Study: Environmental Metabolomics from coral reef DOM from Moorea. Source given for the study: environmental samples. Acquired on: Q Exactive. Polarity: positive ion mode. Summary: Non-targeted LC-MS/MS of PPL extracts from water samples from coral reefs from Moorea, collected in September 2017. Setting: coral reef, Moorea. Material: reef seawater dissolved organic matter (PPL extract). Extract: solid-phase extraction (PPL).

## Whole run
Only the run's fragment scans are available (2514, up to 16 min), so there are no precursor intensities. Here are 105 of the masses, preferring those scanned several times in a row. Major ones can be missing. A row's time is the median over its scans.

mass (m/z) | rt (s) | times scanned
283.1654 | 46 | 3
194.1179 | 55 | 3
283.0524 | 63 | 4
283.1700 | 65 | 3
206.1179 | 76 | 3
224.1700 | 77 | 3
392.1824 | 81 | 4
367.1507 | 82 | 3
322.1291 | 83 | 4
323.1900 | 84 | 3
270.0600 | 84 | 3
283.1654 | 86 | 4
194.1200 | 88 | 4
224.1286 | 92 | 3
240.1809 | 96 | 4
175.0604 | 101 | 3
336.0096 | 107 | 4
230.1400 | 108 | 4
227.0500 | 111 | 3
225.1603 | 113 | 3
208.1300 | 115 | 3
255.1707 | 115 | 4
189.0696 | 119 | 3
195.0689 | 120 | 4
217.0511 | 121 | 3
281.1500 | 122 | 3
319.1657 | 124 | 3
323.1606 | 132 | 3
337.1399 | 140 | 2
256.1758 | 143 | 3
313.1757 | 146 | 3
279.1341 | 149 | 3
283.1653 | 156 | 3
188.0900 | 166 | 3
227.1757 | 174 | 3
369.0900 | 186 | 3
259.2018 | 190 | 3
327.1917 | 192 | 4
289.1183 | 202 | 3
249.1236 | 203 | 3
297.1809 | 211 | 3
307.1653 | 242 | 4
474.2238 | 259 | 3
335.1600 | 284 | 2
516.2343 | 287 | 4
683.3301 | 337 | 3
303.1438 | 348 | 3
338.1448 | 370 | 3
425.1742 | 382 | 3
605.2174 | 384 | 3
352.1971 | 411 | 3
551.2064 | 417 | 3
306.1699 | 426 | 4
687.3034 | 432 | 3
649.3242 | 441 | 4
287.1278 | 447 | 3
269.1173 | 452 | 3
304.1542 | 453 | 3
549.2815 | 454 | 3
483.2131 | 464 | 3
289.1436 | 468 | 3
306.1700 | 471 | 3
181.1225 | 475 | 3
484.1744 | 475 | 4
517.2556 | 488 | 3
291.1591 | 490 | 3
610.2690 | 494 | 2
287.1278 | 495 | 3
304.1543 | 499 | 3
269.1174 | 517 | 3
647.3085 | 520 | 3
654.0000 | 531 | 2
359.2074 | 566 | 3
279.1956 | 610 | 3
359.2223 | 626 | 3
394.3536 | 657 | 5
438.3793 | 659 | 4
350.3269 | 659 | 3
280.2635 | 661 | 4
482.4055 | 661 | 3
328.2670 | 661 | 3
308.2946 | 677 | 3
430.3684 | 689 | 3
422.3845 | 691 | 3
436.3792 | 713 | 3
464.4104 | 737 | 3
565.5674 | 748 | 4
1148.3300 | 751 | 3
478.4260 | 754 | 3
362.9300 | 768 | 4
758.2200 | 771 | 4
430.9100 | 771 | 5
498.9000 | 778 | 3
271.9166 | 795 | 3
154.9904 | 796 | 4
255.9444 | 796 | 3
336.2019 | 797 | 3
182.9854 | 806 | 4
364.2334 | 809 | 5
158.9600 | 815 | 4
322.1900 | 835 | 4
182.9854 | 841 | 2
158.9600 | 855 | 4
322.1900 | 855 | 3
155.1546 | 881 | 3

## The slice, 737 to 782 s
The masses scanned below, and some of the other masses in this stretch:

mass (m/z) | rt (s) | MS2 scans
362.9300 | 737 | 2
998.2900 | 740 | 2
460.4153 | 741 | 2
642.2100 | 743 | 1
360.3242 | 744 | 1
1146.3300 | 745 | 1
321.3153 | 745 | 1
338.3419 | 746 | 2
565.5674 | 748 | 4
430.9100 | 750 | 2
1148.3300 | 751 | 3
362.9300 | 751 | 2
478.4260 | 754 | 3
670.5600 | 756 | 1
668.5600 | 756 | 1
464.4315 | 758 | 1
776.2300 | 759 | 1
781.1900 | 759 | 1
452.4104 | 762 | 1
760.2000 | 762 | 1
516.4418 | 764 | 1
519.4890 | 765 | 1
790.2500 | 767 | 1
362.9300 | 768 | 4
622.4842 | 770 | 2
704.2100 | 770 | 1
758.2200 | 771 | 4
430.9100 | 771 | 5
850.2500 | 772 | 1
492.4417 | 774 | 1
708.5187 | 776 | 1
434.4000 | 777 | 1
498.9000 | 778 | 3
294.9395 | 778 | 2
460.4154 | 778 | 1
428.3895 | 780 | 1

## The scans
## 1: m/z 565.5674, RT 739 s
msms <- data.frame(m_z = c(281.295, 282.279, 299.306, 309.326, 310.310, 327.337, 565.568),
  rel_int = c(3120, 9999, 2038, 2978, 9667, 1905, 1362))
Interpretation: Likely N-[2-(hexadecanoylamino)ethyl]octadecanamide, CCCCCCCCCCCCCCCCCC(=O)NCCNC(=O)CCCCCCCCCCCCCCC or a close isomer (C36H72N2O2, [M+H]+). Confidence 0.73.
Fragment ions: m/z 281.295 C18H37N2+; m/z 282.279 C18H36NO+; m/z 299.306 C18H39N2O+; m/z 309.326 C20H41N2+; m/z 310.310 C20H40NO+; m/z 327.337 C20H43N2O+; m/z 565.568 C36H73N2O2+ (precursor)

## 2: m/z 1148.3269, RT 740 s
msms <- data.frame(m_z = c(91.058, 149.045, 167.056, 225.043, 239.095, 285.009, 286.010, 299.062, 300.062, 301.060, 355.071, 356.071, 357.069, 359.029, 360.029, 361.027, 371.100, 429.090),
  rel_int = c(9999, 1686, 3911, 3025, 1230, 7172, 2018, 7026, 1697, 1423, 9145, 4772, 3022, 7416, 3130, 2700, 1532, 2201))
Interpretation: Likely siloxane background ion. Confidence 0.95.

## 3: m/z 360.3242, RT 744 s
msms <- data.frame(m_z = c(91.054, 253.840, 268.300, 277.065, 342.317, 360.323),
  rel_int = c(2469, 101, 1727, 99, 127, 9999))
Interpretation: Tentatively the lipid FA 22:1 amide (C22H43NO, [M+Na]+). This ion alone may not settle the call. Confidence 0.51.
Fragment ions: m/z 91.054 C7H7+; m/z 268.300 C18H38N+; m/z 360.323 C22H43NNaO+ (precursor)

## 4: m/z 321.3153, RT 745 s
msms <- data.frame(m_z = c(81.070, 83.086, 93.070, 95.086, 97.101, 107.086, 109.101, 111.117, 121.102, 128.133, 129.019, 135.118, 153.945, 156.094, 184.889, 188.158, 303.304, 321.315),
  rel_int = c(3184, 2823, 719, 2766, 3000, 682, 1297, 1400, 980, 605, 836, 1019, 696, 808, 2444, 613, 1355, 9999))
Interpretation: Composition C22H41O+; not identified further. Confidence 1.00.
Fragment ions: m/z 81.070 C6H9+; m/z 83.086 C6H11+; m/z 93.070 C7H9+; m/z 95.086 C7H11+; m/z 97.101 C7H13+; m/z 107.086 C8H11+; m/z 109.101 C8H13+; m/z 111.117 C8H15+; m/z 121.102 C9H13+; m/z 135.118 C10H15+; m/z 303.304 C22H39+; m/z 321.315 C22H41O+ (precursor)

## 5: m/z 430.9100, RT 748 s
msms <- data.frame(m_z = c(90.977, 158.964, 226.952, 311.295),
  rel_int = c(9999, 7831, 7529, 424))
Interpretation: Likely salt cluster ion. Confidence 0.80.

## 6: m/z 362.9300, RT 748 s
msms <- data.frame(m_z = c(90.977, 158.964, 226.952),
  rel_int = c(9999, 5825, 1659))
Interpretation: Likely salt cluster ion. Confidence 0.97.

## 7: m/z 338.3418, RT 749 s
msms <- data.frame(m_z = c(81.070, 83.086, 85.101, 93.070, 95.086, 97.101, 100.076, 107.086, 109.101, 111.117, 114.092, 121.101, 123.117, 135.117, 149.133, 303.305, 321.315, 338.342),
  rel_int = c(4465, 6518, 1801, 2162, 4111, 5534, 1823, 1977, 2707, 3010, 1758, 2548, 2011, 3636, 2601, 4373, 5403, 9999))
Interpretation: Appears at about the same time as scan 3, and together they fit one molecule, C22H43NO, as [M+Na]+ there and [M+H]+ here. That would make the ion C22H44NO+.
Fragment ions: m/z 81.070 C6H9+; m/z 83.086 C6H11+; m/z 85.101 C6H13+; m/z 93.070 C7H9+; m/z 95.086 C7H11+; m/z 97.101 C7H13+; m/z 100.076 C5H10NO+; m/z 107.086 C8H11+; m/z 109.101 C8H13+; m/z 111.117 C8H15+; m/z 114.092 C6H12NO+; m/z 121.101 C9H13+; m/z 123.117 C9H15+; m/z 135.117 C10H15+; m/z 149.133 C11H17+; m/z 303.305 C22H39+; m/z 321.315 C22H41O+; m/z 338.342 C22H44NO+ (precursor)

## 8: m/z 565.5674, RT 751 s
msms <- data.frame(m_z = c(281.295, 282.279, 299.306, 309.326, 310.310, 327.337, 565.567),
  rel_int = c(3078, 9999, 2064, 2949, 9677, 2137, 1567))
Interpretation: Likely N-[2-(hexadecanoylamino)ethyl]octadecanamide, CCCCCCCCCCCCCCCCCC(=O)NCCNC(=O)CCCCCCCCCCCCCCC or a close isomer (C36H72N2O2, [M+H]+). Confidence 0.73.
Fragment ions: m/z 281.295 C18H37N2+; m/z 282.279 C18H36NO+; m/z 299.306 C18H39N2O+; m/z 309.326 C20H41N2+; m/z 310.310 C20H40NO+; m/z 327.337 C20H43N2O+; m/z 565.567 C36H73N2O2+ (precursor)

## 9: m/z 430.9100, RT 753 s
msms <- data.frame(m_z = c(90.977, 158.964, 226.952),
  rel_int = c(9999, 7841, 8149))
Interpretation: Likely salt cluster ion. Confidence 0.80.

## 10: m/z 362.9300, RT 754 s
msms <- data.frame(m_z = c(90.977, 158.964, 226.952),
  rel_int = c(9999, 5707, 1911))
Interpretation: Likely salt cluster ion. Confidence 0.97.

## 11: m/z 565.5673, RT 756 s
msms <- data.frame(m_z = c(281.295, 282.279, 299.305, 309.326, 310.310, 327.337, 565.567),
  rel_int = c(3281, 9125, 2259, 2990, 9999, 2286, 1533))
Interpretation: Likely N-[2-(hexadecanoylamino)ethyl]octadecanamide, CCCCCCCCCCCCCCCCCC(=O)NCCNC(=O)CCCCCCCCCCCCCCC or a close isomer (C36H72N2O2, [M+H]+). Confidence 0.73.
Fragment ions: m/z 281.295 C18H37N2+; m/z 282.279 C18H36NO+; m/z 299.305 C18H39N2O+; m/z 309.326 C20H41N2+; m/z 310.310 C20H40NO+; m/z 327.337 C20H43N2O+; m/z 565.567 C36H73N2O2+ (precursor)

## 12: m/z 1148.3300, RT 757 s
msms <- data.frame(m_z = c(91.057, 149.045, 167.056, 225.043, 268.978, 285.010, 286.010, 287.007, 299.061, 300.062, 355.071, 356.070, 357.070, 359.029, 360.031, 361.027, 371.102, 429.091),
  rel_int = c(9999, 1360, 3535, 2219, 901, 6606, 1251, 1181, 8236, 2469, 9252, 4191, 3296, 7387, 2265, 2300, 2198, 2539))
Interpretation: Likely siloxane background ion. Confidence 0.95.

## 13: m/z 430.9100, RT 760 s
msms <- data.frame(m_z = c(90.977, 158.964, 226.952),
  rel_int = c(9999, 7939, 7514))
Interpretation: Likely salt cluster ion. Confidence 0.80.

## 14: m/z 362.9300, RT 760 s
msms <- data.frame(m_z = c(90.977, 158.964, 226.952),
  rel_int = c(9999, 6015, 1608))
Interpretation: Likely salt cluster ion. Confidence 0.97.

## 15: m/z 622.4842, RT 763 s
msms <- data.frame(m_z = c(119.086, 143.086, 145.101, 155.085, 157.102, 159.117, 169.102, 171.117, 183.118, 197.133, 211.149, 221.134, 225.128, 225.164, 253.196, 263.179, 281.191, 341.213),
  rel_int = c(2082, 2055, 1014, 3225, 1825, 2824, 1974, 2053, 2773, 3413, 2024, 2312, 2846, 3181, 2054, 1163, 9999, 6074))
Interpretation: Tentative composition C40H64NO4+. This ion alone may not settle the call. Confidence 0.64.
Fragment ions: m/z 119.086 C9H11+; m/z 143.086 C11H11+; m/z 145.101 C11H13+; m/z 155.085 C12H11+; m/z 157.102 C12H13+; m/z 159.117 C12H15+; m/z 169.102 C13H13+; m/z 171.117 C13H15+; m/z 183.118 C14H15+; m/z 197.133 C15H17+; m/z 211.149 C16H19+; m/z 221.134 C17H17+; m/z 225.128 C16H17O+; m/z 225.164 C17H21+; m/z 253.196 C19H25+; m/z 263.179 C20H23+; m/z 281.191 C20H25O+; m/z 341.213 C22H29O3+

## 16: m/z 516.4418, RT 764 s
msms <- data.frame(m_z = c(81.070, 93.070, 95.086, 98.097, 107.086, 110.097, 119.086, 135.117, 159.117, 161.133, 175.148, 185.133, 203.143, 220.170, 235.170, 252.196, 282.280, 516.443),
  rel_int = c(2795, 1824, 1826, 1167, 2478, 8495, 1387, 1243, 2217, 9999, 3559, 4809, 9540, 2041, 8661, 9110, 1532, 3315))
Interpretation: Likely formula C33H57NO3 ([M+H]+, ion C33H58NO3+). Confidence 0.71.
Fragment ions: m/z 81.070 C6H9+; m/z 93.070 C7H9+; m/z 95.086 C7H11+; m/z 98.097 C6H12N+; m/z 107.086 C8H11+; m/z 110.097 C7H12N+; m/z 119.086 C9H11+; m/z 135.117 C10H15+; m/z 159.117 C12H15+; m/z 161.133 C12H17+; m/z 175.148 C13H19+; m/z 185.133 C14H17+; m/z 203.143 C14H19O+; m/z 220.170 C14H22NO+; m/z 235.170 C15H23O2+; m/z 252.196 C15H26NO2+; m/z 282.280 C18H36NO+; m/z 516.443 C33H58NO3+ (precursor)

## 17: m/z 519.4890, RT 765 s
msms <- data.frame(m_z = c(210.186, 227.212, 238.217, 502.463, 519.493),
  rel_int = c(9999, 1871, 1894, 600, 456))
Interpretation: Composition C33H63N2O2+; not identified further. Confidence 0.97.
Fragment ions: m/z 210.186 C13H24NO+; m/z 227.212 C13H27N2O+; m/z 238.217 C15H28NO+; m/z 502.463 C33H60NO2+; m/z 519.493 C33H63N2O2+ (precursor)

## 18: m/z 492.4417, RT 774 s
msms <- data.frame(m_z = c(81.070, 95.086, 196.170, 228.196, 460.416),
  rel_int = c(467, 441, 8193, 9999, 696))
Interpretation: Composition C31H58NO3+; not identified further. Confidence 0.97.
Fragment ions: m/z 81.070 C6H9+; m/z 95.086 C7H11+; m/z 196.170 C12H22NO+; m/z 228.196 C13H26NO2+; m/z 460.416 C30H54NO2+

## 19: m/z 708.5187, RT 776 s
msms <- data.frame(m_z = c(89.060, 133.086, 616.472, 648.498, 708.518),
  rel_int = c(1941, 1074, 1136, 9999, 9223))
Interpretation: Losses from the precursor: C2H4O2 to 648.498. Formula candidates: C37H75NO9P+ 0.67. Top candidate: [M+H]+ of C37H74NO9P. If C37H75NO9P+: assigned ions: 648.498 C35H71NO7P+, 616.472 C34H67NO6P+. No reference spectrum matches.

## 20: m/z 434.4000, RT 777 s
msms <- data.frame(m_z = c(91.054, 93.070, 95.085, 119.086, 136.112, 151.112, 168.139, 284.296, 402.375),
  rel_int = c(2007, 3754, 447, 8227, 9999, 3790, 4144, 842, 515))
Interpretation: Composition C28H52NO2+; not identified further. Confidence 0.96.
Fragment ions: m/z 91.054 C7H7+; m/z 93.070 C7H9+; m/z 95.085 C7H11+; m/z 119.086 C9H11+; m/z 136.112 C9H14N+; m/z 151.112 C10H15O+; m/z 168.139 C10H18NO+; m/z 284.296 C18H38NO+; m/z 402.375 C27H48NO+

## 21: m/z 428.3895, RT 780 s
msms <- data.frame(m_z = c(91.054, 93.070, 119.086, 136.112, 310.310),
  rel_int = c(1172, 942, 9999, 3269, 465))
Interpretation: Composition C29H50NO+; not identified further. Confidence 0.98.
Fragment ions: m/z 91.054 C7H7+; m/z 93.070 C7H9+; m/z 119.086 C9H11+; m/z 136.112 C9H14N+; m/z 310.310 C20H40NO+

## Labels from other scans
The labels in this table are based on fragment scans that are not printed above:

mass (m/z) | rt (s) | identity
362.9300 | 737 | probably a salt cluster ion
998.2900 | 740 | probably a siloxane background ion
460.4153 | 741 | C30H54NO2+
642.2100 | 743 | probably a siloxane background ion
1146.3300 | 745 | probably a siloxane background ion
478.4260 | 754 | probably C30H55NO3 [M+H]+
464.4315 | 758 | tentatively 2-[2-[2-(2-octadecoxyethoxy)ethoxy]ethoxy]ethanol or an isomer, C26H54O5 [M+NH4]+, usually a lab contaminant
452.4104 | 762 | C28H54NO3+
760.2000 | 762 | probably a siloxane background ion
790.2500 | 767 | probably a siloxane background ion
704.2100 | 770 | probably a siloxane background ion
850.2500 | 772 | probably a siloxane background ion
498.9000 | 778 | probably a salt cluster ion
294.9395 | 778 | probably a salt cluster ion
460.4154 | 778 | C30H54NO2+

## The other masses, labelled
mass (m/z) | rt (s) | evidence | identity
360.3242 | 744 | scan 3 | tentatively FA 22:1 amide, C22H43NO [M+Na]+, usually a lab contaminant
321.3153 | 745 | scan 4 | C22H41O+
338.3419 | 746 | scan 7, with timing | probably [M+H]+ of the molecule that gives 360.3242 (tentatively FA 22:1 amide), usually a lab contaminant
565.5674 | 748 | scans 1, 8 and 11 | likely N-[2-(hexadecanoylamino)ethyl]octadecanamide or an isomer, C36H72N2O2 [M+H]+, usually a lab contaminant
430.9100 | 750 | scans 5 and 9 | probably a salt cluster ion
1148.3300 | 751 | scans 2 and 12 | probably a siloxane background ion
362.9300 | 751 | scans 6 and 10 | probably a salt cluster ion
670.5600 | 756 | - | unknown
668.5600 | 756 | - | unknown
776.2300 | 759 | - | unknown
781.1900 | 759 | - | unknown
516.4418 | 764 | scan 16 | probably C33H57NO3 [M+H]+
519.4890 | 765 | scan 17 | C33H63N2O2+
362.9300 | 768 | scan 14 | probably a salt cluster ion
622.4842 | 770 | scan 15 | tentatively C40H64NO4+
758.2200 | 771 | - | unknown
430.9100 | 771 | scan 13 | probably a salt cluster ion
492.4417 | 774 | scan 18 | C31H58NO3+
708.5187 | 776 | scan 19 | unknown
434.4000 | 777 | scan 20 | C28H52NO2+
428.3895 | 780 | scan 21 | C29H50NO+

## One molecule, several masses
- At 744 s, 2 masses probably come from one molecule, tentatively FA 22:1 amide (C22H43NO), usually a lab contaminant: 360.3242 [M+Na]+ and 338.3419 [M+H]+.